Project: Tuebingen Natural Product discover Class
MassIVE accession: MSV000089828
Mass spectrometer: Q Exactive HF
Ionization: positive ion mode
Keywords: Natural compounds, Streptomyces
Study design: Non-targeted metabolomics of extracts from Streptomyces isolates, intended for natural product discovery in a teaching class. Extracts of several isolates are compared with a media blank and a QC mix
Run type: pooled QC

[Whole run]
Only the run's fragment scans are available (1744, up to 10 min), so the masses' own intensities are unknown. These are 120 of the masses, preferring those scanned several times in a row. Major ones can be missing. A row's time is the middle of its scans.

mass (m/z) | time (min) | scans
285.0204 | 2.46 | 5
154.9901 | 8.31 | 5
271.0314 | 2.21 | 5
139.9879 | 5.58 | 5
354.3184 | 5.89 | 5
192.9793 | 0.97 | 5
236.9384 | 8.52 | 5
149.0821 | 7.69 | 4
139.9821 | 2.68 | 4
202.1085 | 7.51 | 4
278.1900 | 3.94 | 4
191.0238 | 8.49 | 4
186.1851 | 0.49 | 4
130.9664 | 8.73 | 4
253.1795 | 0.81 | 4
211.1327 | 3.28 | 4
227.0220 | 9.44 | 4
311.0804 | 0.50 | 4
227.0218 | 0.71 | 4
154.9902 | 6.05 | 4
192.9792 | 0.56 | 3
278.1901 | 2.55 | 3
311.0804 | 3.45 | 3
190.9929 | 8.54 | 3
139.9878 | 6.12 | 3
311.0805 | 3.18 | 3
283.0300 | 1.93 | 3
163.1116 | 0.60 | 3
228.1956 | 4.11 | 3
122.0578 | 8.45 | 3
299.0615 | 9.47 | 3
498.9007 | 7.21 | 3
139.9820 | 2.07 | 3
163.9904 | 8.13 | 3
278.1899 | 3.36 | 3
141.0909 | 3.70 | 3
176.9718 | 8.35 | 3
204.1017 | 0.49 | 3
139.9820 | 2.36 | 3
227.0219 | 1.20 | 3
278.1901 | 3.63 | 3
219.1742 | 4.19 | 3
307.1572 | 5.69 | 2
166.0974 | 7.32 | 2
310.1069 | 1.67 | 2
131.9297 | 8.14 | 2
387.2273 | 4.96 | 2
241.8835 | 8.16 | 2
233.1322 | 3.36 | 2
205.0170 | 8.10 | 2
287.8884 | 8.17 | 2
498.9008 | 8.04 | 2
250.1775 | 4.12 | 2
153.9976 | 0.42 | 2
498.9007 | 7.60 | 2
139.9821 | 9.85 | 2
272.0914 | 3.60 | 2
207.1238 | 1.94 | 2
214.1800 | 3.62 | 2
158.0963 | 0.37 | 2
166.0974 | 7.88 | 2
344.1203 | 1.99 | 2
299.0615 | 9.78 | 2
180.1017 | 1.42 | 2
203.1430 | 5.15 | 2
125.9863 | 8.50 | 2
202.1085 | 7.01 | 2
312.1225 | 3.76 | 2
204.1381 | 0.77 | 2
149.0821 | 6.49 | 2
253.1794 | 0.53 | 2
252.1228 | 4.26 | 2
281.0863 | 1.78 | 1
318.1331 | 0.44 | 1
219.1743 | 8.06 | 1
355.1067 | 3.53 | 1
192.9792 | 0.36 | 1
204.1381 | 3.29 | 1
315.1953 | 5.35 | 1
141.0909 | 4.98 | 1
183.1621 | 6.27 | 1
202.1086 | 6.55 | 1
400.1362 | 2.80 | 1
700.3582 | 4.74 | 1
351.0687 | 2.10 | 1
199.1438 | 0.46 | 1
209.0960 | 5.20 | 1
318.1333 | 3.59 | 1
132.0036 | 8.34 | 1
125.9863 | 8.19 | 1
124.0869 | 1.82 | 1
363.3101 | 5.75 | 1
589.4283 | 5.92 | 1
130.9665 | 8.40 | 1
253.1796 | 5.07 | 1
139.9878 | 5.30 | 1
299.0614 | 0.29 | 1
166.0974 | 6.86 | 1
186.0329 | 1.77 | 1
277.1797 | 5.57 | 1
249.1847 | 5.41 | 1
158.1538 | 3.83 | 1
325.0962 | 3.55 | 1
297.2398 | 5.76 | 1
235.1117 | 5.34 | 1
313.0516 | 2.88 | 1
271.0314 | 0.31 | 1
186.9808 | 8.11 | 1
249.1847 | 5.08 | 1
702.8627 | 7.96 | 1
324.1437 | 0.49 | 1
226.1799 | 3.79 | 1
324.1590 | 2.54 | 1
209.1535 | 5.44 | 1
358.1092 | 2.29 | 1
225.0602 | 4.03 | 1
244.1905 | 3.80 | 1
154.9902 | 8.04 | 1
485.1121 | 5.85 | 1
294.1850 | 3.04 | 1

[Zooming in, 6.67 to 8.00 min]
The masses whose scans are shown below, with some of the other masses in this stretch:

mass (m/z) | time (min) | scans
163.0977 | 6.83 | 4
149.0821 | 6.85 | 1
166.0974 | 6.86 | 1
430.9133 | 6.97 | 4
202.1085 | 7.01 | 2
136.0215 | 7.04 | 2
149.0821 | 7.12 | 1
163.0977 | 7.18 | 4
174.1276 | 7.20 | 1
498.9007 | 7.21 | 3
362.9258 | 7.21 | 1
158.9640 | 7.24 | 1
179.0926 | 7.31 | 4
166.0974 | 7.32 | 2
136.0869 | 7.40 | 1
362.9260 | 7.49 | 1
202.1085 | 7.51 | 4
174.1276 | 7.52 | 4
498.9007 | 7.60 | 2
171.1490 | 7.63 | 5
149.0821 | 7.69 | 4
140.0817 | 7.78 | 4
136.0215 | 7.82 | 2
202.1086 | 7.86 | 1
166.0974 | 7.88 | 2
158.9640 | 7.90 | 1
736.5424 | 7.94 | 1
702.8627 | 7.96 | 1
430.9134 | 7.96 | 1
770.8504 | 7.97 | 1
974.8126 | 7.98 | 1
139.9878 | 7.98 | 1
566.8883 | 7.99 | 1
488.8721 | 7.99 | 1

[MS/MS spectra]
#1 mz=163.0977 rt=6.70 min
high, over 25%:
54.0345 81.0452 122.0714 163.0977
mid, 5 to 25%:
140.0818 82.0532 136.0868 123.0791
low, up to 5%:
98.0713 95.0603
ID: Composition C8H11N4+; not identified further.
Peak formulas, by exact mass:
- 54.0345 C3H4N+ (C5H7N3 lost)
- 81.0452 C4H5N2+ (C4H6N2 lost)
- 122.0714 C6H8N3+ (C2H3N lost)
- 136.0868 C7H10N3+ (HCN lost)
- 163.0977 C8H11N4+ precursor

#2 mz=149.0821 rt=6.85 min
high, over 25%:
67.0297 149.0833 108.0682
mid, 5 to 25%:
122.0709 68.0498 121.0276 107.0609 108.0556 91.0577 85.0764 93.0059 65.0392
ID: C7H9N4+; most likely C7H8N4 as [M+H]+. No structure assigned.
Peak formulas, by exact mass:
- 65.0392 C5H5+ (C2H4N4 lost)
- 67.0297 C3H3N2+ (C4H6N2 lost)
- 68.0498 C4H6N+ (C3H3N3 lost)
- 107.0609 C6H7N2+ (CH2N2 lost)
- 108.0556 C5H6N3+ (C2H3N lost)
- 108.0682 C6H8N2+•
- 122.0709 C6H8N3+ (HCN lost)
- 149.0833 C7H9N4+ precursor
Structure candidates for C7H8N4 [M+H]+, most likely first:
- (2,6-dimethylpyrimidin-4-yl)cyanamide, Cc1cc(NC#N)nc(C)n1 (0.07)
- 5,7-dimethyl-[1,2,4]triazolo[1,5-a]pyrimidine, Cc1cc(C)n2ncnc2n1 (0.07)
- 5,7-dimethyl-[1,2,4]triazolo[4,3-c]pyrimidine, Cc1cc2nncn2c(C)n1 (0.05)
- 5,7-Dimethyl-[1,2,4]triazolo[4,3-a]pyrimidine, Cc1cc(C)n2cnnc2n1 (0.03)
- something else (0.78)

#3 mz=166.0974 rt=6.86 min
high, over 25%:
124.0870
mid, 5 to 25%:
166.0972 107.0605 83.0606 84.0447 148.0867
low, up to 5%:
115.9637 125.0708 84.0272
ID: C8H12N3O+; most likely C8H11N3O as [M+H]+. No structure assigned. Likely class: Organonitrogen compounds.
Peak formulas, by exact mass:
- 83.0606 C4H7N2+ (C4H5NO lost)
- 84.0447 C4H6NO+ (C4H6N2 lost)
- 107.0605 C6H7N2+ (C2H5NO lost)
- 124.0870 C6H10N3+ (C2H2O lost)
- 148.0867 C8H10N3+ (H2O lost)
- 166.0972 C8H12N3O+ precursor
Structure candidates for C8H11N3O [M+H]+, most likely first:
- N-(4,6-dimethylpyrimidin-2-yl)acetamide, CC(=O)Nc1nc(C)cc(C)n1 (0.05)
- N-(2,5-dimethylpyrimidin-4-yl)acetamide, CC(=O)Nc1nc(C)ncc1C (in silico) (0.05)
- something else (0.90)

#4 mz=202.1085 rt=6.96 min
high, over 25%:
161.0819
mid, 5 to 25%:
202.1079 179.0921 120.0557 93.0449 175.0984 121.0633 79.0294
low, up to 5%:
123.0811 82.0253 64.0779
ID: Composition C10H12N5+; not identified further.
Peak formulas, by exact mass:
- 79.0294 C4H3N2+ (C6H9N3 lost)
- 93.0449 C5H5N2+ (C5H7N3 lost)
- 120.0557 C6H6N3+ (C4H6N2 lost)
- 161.0819 C8H9N4+ (C2H3N lost)
- 175.0984 C9H11N4+ (HCN lost)
- 202.1079 C10H12N5+ precursor

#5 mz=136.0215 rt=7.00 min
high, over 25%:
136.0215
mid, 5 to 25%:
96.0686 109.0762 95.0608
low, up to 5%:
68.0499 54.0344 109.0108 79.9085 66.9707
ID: Ion formula probably C7H6NS+.

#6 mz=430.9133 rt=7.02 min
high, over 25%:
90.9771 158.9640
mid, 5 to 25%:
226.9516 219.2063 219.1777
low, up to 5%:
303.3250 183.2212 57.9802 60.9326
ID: Likely salt cluster ion.

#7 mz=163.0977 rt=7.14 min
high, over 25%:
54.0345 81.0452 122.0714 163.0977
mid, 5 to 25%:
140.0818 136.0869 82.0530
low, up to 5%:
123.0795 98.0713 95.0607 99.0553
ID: Composition C8H11N4+; not identified further.
Peak formulas, by exact mass:
- 54.0345 C3H4N+ (C5H7N3 lost)
- 81.0452 C4H5N2+ (C4H6N2 lost)
- 122.0714 C6H8N3+ (C2H3N lost)
- 136.0869 C7H10N3+ (HCN lost)
- 163.0977 C8H11N4+ precursor

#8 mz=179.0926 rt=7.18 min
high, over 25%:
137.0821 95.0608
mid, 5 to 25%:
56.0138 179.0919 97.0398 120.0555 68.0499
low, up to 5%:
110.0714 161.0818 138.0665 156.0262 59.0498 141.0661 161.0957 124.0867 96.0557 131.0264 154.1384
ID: Composition C8H11N4O+; not identified further.
Peak formulas, by exact mass:
- 56.0138 C2H2NO+ (C6H9N3 lost)
- 68.0499 C4H6N+ (C4H5N3O lost)
- 95.0608 C5H7N2+ (C3H4N2O lost)
- 97.0398 C4H5N2O+ (C4H6N2 lost)
- 110.0714 C5H8N3+ (C3H3NO lost)
- 120.0555 C6H6N3+ (C2H5NO lost)
- 137.0821 C6H9N4+ (C2H2O lost)
- 179.0919 C8H11N4O+ precursor

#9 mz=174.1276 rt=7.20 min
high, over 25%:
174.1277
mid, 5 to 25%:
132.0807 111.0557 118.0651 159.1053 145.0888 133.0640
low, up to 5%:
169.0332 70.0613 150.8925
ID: [M+H]+ of C12H15N; best candidate, uncertain: 2,2,4-Trimethyl-1,2-dihydroquinoline, CC1=CC(C)(C)Nc2ccccc21. A better scan would help confirm this.
Peak formulas, by exact mass:
- 118.0651 C8H8N+ (C4H8 lost)
- 132.0807 C9H10N+ (C3H6 lost)
- 145.0888 C10H11N+•
- 159.1053 C11H13N+•
- 174.1277 C12H16N+ precursor
Structure candidates for C12H15N [M+H]+, most likely first:
- 2,2,4-Trimethyl-1,2-dihydroquinoline, CC1=CC(C)(C)Nc2ccccc21 (0.57)
- something else (0.43)

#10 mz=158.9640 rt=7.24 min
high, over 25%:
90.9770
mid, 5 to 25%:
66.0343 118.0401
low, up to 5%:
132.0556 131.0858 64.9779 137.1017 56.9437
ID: No confident formula. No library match.

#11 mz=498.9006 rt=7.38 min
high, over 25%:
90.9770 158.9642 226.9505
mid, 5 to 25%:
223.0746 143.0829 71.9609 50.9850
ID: Likely salt cluster ion.

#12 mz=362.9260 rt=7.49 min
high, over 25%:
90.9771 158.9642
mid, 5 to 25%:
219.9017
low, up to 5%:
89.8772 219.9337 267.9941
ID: Likely salt cluster ion.

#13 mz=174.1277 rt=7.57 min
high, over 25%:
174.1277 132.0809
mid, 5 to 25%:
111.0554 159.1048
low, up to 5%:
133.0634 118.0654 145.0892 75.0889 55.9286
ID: Likely 2,2,4-Trimethyl-1,2-dihydroquinoline, CC1=CC(C)(C)Nc2ccccc21 (C12H15N, [M+H]+). Likely class: Quinolines and derivatives.
Peak formulas, by exact mass:
- 118.0654 C8H8N+ (C4H8 lost)
- 132.0809 C9H10N+ (C3H6 lost)
- 145.0892 C10H11N+•
- 159.1048 C11H13N+•
- 174.1277 C12H16N+ precursor
Structure candidates for C12H15N [M+H]+, most likely first:
- 2,2,4-Trimethyl-1,2-dihydroquinoline, CC1=CC(C)(C)Nc2ccccc21 (0.70)
- something else (0.30)

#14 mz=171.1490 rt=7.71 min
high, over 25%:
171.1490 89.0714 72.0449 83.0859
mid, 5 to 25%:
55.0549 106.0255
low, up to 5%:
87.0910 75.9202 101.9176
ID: C9H19N2O+; most likely C9H18N2O as [M+H]+. No structure assigned.
Peak formulas, by exact mass:
- 55.0549 C4H7+ (C5H12N2O lost)
- 72.0449 C3H6NO+ (C6H13N lost)
- 83.0859 C6H11+ (C3H8N2O lost)
- 87.0910 C4H11N2+ (C5H8O lost)
- 89.0714 C3H9N2O+ (C6H10 lost)
- 171.1490 C9H19N2O+ precursor
Structure candidates for C9H18N2O [M+H]+, most likely first:
- 3-Cyclohexyl-1,1-dimethylurea, CN(C)C(=O)NC1CCCCC1 (0.28)
- something else (0.72)

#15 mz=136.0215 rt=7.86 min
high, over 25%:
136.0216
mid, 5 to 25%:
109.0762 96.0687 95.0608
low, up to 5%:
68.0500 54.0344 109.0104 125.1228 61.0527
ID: Ion formula probably C7H6NS+.

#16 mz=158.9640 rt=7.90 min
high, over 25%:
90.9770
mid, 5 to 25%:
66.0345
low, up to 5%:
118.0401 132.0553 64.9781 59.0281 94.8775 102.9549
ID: Likely salt cluster ion. A better scan would help confirm this.

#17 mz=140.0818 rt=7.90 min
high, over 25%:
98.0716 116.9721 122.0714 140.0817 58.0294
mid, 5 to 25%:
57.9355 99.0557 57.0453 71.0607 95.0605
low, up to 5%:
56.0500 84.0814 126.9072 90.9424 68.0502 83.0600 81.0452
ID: C6H10N3O+; most likely C6H9N3O as [M+H]+. No structure assigned.
Peak formulas, by exact mass:
- 56.0500 C3H6N+ (C3H4N2O lost)
- 57.0453 C2H5N2+ (C4H5NO lost)
- 58.0294 C2H4NO+ (C4H6N2 lost)
- 71.0607 C3H7N2+ (C3H3NO lost)
- 95.0605 C5H7N2+ (CH3NO lost)
- 98.0716 C4H8N3+ (C2H2O lost)
- 99.0557 C4H7N2O+ (C2H3N lost)
- 122.0714 C6H8N3+ (H2O lost)
- 140.0817 C6H10N3O+ precursor

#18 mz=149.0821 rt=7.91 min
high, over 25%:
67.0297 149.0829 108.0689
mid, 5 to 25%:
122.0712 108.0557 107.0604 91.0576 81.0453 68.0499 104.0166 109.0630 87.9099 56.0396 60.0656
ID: C7H9N4+; most likely C7H8N4 as [M+H]+. No structure assigned.
Peak formulas, by exact mass:
- 67.0297 C3H3N2+ (C4H6N2 lost)
- 68.0499 C4H6N+ (C3H3N3 lost)
- 81.0453 C4H5N2+ (C3H4N2 lost)
- 107.0604 C6H7N2+ (CH2N2 lost)
- 108.0557 C5H6N3+ (C2H3N lost)
- 108.0689 C6H8N2+•
- 122.0712 C6H8N3+ (HCN lost)
- 149.0829 C7H9N4+ precursor
Structure candidates for C7H8N4 [M+H]+, most likely first:
- (2,6-dimethylpyrimidin-4-yl)cyanamide, Cc1cc(NC#N)nc(C)n1 (0.10)
- 5,7-dimethyl-[1,2,4]triazolo[1,5-a]pyrimidine, Cc1cc(C)n2ncnc2n1 (0.10)
- 5,7-dimethyl-[1,2,4]triazolo[4,3-c]pyrimidine, Cc1cc2nncn2c(C)n1 (0.05)
- 5,7-Dimethyl-[1,2,4]triazolo[4,3-a]pyrimidine, Cc1cc(C)n2cnnc2n1 (0.03)
- something else (0.72)

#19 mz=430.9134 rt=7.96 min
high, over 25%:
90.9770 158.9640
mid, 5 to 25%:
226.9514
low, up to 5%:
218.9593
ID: Likely salt cluster ion.

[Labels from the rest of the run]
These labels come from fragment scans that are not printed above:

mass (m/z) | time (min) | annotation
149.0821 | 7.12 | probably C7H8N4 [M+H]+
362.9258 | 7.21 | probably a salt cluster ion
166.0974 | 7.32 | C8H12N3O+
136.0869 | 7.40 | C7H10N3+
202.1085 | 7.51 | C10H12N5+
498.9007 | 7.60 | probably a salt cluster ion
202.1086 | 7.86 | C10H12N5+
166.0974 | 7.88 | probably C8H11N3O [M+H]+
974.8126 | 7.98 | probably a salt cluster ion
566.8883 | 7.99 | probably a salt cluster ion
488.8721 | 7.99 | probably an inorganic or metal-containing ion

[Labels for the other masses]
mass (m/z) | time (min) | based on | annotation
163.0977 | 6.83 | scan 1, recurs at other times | C8H11N4+ (perhaps background, or a peak's tail)
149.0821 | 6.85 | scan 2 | probably C7H8N4 [M+H]+
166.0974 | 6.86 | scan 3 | probably C8H11N3O [M+H]+
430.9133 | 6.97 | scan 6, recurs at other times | probably a salt cluster ion (perhaps background, or a peak's tail)
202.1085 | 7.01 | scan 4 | C10H12N5+
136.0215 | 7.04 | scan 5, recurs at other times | tentatively C7H6NS+ (perhaps background, or a peak's tail)
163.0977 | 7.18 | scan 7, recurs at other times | C8H11N4+ (perhaps background, or a peak's tail)
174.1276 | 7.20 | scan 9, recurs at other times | tentatively 2,2,4-Trimethyl-1,2-dihydroquinoline, C12H15N [M+H]+, usually a lab contaminant (perhaps background, or a peak's tail)
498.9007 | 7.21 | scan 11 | probably a salt cluster ion
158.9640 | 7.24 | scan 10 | unassigned
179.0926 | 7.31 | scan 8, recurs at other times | C8H11N4O+ (perhaps background, or a peak's tail)
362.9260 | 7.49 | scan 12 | probably a salt cluster ion
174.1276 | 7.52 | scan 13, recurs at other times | likely 2,2,4-Trimethyl-1,2-dihydroquinoline, C12H15N [M+H]+, usually a lab contaminant (perhaps background, or a peak's tail)
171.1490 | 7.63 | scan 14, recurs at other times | probably C9H18N2O [M+H]+ (perhaps background, or a peak's tail)
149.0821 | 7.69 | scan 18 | probably C7H8N4 [M+H]+
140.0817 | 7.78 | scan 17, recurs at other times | probably C6H9N3O [M+H]+ (perhaps background, or a peak's tail)
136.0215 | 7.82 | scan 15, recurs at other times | tentatively C7H6NS+ (perhaps background, or a peak's tail)
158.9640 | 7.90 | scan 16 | probably a salt cluster ion
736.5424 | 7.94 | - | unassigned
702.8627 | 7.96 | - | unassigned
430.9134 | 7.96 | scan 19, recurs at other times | probably a salt cluster ion (perhaps background, or a peak's tail)
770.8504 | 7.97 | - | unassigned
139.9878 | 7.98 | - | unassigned